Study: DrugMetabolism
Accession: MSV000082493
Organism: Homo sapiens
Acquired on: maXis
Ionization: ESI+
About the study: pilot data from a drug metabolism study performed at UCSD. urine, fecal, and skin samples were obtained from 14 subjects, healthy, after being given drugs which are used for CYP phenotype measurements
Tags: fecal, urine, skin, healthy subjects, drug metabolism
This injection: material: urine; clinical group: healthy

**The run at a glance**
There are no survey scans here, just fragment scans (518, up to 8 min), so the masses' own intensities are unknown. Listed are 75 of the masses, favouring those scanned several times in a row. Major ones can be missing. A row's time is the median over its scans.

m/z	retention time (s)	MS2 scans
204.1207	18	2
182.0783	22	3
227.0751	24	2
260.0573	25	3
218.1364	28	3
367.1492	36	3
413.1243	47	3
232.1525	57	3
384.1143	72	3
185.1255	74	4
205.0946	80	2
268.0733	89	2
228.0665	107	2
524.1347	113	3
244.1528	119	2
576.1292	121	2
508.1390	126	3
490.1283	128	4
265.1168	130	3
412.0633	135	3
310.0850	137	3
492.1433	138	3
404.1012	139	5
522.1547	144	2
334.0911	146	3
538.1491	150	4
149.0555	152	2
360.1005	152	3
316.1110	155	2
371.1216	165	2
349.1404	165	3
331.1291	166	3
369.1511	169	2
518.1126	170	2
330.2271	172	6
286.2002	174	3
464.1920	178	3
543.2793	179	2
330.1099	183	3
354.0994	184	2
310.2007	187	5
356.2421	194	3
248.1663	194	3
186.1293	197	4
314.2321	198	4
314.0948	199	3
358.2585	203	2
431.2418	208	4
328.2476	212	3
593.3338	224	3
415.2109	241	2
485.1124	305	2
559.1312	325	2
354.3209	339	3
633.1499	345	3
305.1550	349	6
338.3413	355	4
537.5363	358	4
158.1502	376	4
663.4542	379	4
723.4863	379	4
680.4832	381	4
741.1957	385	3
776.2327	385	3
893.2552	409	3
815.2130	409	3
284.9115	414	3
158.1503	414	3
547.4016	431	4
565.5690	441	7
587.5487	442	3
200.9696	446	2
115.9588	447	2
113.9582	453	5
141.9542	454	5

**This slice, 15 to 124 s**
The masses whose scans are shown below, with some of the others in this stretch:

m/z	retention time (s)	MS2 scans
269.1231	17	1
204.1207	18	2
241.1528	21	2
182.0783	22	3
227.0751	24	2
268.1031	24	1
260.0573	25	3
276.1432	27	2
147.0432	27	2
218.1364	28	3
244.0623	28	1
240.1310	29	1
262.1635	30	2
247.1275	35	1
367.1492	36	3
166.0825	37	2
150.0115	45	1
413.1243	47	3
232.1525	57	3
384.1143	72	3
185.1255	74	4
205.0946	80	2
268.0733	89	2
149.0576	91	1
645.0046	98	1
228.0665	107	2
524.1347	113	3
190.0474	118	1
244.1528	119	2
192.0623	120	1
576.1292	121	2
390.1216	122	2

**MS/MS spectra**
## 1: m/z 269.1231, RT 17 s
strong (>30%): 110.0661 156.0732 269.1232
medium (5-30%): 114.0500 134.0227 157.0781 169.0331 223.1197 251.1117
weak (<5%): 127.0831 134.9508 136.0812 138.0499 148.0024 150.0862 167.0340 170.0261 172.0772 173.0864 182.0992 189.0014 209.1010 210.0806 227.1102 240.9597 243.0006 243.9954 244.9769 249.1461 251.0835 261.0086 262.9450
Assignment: Tentative composition C11H17N4O4+. This scan alone may not settle the call.

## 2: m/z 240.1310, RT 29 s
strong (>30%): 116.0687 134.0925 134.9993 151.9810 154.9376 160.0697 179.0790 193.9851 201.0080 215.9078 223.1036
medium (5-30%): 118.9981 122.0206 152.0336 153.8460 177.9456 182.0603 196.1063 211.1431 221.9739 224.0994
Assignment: Losses from the precursor: NH3 to 223.1036. Low-mass fragments fit 116.0687 C5H10NO2+.

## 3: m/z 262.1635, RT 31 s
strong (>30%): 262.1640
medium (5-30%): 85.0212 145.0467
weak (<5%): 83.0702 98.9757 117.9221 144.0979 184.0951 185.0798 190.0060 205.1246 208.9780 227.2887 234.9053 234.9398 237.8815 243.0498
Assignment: Tentative composition C12H24NO5+. This scan alone may not settle the call.

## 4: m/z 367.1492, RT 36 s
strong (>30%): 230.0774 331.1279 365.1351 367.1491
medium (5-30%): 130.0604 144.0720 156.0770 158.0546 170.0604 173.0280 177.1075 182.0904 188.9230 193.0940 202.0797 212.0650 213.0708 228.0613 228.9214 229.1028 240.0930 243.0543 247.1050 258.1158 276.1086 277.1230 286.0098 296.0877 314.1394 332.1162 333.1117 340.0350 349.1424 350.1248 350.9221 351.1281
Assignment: Likely Tryptophan 2-C-mannoside, NC(Cc1c(C2OC(CO)C(O)C(O)C2O)[nH]c2ccccc12)C(=O)O (C17H22N2O7, [M+H]+). (p = 0.79).
Possible structures for C17H22N2O7 [M+H]+ (probability):
  0.79 Tryptophan 2-C-mannoside, NC(Cc1c(C2OC(CO)C(O)C(O)C2O)[nH]c2ccccc12)C(=O)O
  0.21 none of these
Peaks:
  367.1491 C17H23N2O7+ precursor
  350.1248 C17H20NO7+
  331.1279 C17H19N2O5+
  276.1086 C11H18NO7+
  247.1050 C13H15N2O3+
  229.1028 C6H17N2O7+
  213.0708 C5H13N2O7+
  170.0604 C11H8NO+

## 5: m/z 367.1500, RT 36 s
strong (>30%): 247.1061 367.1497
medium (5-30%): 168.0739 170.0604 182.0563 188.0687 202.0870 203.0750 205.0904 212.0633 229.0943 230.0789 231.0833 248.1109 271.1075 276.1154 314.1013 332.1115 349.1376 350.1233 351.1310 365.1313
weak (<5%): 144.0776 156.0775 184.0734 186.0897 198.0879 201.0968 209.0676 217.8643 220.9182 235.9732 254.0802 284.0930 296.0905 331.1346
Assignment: [M+H]+ of C17H22N2O7; a weak lead is Tryptophan 2-C-mannoside, NC(Cc1c(C2OC(CO)C(O)C(O)C2O)[nH]c2ccccc12)C(=O)O or something close to it. (p = 0.67).
Possible structures for C17H22N2O7 [M+H]+ (probability):
  0.40 Tryptophan 2-C-mannoside, NC(Cc1c(C2OC(CO)C(O)C(O)C2O)[nH]c2ccccc12)C(=O)O
  0.09 O=C(O)C1Cc2c([nH]c3ccccc23)C(C(O)C(O)C(O)C(O)CO)N1
  0.51 none of these
Peaks:
  367.1497 C17H23N2O7+ precursor
  350.1233 C17H20NO7+
  349.1376 C17H21N2O6+
  332.1115 C17H18NO6+
  314.1013 C17H16NO5+
  296.0905 C17H14NO4+
  284.0930 C16H14NO4+
  271.1075 C15H15N2O3+
  254.0802 C15H12NO3+
  247.1061 C13H15N2O3+
  230.0789 C13H12NO3+
  229.0943 C13H13N2O2+
  202.0870 C12H12NO2+
  188.0687 C11H10NO2+
  186.0897 C12H12NO+
  170.0604 C11H8NO+

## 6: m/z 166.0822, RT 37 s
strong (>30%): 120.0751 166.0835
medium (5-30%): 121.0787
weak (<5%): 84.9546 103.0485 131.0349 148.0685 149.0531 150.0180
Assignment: Losses from the precursor: CH2O2 to 120.0751. Candidate ion formulas, none certain: C4H12N3O4+, score 0.83. Top candidate: [M+H]+ of C4H11N3O4.

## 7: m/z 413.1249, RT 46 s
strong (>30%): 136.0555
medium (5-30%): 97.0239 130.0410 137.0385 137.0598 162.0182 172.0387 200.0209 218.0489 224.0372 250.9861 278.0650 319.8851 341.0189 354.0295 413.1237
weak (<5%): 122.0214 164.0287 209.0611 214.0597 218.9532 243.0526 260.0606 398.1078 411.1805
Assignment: Likely formula C15H20N6O6S ([M+H]+, ion C15H21N6O6S+). This scan alone may not settle the call. (p = 0.90).
Possible structures for C15H20N6O6S [M+H]+ (probability):
  0.19 CC(=O)NC(CSCC1OC(n2cnc3c(N)ncnc32)C(O)C1O)C(=O)O (in silico)
  0.81 none of these
Peaks:
  413.1237 C15H21N6O6S+ precursor
  224.0372 C10H10NO3S+
  164.0287 C3H6N3O5+

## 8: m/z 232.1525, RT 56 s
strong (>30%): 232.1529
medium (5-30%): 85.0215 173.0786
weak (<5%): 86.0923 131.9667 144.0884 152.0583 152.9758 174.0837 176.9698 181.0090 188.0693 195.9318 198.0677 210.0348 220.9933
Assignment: The ion is C11H22NO4+.

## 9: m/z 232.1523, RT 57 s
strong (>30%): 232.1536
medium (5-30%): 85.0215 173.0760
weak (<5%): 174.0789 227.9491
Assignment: The ion is C11H22NO4+. This scan alone may not settle the call.

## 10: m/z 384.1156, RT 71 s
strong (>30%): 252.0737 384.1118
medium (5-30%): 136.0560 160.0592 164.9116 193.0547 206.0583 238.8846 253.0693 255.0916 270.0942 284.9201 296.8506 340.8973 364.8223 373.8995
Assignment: Likely S-N6-succinyladenosine, O=C(O)CC(Nc1ncnc2c1ncn2C1OC(CO)C(O)C1O)C(=O)O (C14H17N5O8, [M+H]+). (p = 0.71).
Possible structures for C14H17N5O8 [M+H]+ (probability):
  0.71 S-N6-succinyladenosine, O=C(O)CC(Nc1ncnc2c1ncn2C1OC(CO)C(O)C1O)C(=O)O
  0.29 none of these
Peaks:
  384.1118 C14H18N5O8+ precursor
  252.0737 C9H10N5O4+
  193.0547 C4H9N4O5+
  160.0592 C6H10NO4+

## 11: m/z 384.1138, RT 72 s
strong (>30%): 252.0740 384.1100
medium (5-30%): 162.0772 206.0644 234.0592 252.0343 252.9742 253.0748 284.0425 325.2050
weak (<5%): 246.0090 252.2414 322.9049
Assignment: Likely S-N6-succinyladenosine, O=C(O)CC(Nc1ncnc2c1ncn2C1OC(CO)C(O)C1O)C(=O)O (C14H17N5O8, [M+H]+). (p = 0.87).
Possible structures for C14H17N5O8 [M+H]+ (probability):
  0.87 S-N6-succinyladenosine, O=C(O)CC(Nc1ncnc2c1ncn2C1OC(CO)C(O)C1O)C(=O)O
  0.13 none of these
Peaks:
  384.1100 C14H18N5O8+ precursor
  252.0740 C9H10N5O4+
  252.0343 C8H6N5O5+
  246.0090 C5H4N5O7+
  162.0772 C7H8N5+

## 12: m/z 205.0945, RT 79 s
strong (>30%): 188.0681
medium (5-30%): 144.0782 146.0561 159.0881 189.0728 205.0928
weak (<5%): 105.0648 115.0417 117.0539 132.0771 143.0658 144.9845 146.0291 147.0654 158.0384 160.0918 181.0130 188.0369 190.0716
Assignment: Losses from the precursor: NH3 to 188.0681. Candidate ion formulas, none certain: C9H12F3N2+, score 0.28; C9H14N2NaO2+, score 0.20.

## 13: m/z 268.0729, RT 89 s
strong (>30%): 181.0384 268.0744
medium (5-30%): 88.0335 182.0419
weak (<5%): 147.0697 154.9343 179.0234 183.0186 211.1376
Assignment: Likely COc1ccc2nc(SCC(N)C(=O)O)[nH]c2c1 (C11H13N3O3S, [M+H]+). (p = 0.70).
Possible structures for C11H13N3O3S [M+H]+ (probability):
  0.70 COc1ccc2nc(SCC(N)C(=O)O)[nH]c2c1
  0.30 none of these

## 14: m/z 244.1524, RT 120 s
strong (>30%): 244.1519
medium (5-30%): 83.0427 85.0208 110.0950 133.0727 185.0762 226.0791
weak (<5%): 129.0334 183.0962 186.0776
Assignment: The ion is C12H22NO4+.

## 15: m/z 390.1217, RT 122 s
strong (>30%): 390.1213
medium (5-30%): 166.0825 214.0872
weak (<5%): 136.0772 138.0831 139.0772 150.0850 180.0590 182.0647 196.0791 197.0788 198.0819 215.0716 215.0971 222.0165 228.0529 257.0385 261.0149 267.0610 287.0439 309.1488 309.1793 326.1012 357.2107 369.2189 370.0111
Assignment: Likely formula C16H24NO8S ([M]+, ion C16H24NO8S+). This scan alone may not settle the call. (p = 0.73).
Possible structures for C16H24NO8S [M]+ (probability):
  0.12 COc1cc(C=CC(=O)OCC[N+](C)(C)C)cc(OC)c1OS(=O)(=O)O (in silico)
  0.88 none of these
Peaks:
  390.1213 C16H24NO8S+ precursor
  228.0529 C6H14NO6S+
  214.0872 C10H16NO2S+
  136.0772 C5H14NOS+

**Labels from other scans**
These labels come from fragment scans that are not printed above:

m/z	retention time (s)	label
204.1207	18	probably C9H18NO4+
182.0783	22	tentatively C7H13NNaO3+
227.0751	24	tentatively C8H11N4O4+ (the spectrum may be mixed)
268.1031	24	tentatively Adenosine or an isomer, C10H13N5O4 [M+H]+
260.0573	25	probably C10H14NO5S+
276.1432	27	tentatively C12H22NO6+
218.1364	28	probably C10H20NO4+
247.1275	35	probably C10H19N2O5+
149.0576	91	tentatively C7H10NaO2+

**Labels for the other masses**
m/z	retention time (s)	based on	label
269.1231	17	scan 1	tentatively C11H17N4O4+
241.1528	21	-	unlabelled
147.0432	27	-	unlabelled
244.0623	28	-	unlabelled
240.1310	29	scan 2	unlabelled
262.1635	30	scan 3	tentatively C12H24NO5+
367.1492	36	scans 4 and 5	likely Tryptophan 2-C-mannoside, C17H22N2O7 [M+H]+
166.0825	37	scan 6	unlabelled
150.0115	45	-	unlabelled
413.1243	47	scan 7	probably C15H20N6O6S [M+H]+
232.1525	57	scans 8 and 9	probably C11H22NO4+
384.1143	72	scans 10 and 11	likely S-N6-succinyladenosine, C14H17N5O8 [M+H]+
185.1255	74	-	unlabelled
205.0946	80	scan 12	unlabelled
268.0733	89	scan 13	likely COc1ccc2nc(SCC(N)C(=O)O)[nH]c2c1, C11H13N3O3S [M+H]+
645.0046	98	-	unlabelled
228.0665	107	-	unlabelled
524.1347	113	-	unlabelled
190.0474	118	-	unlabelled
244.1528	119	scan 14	probably C12H22NO4+
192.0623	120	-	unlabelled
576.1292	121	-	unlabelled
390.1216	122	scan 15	probably C16H24NO8S [M]+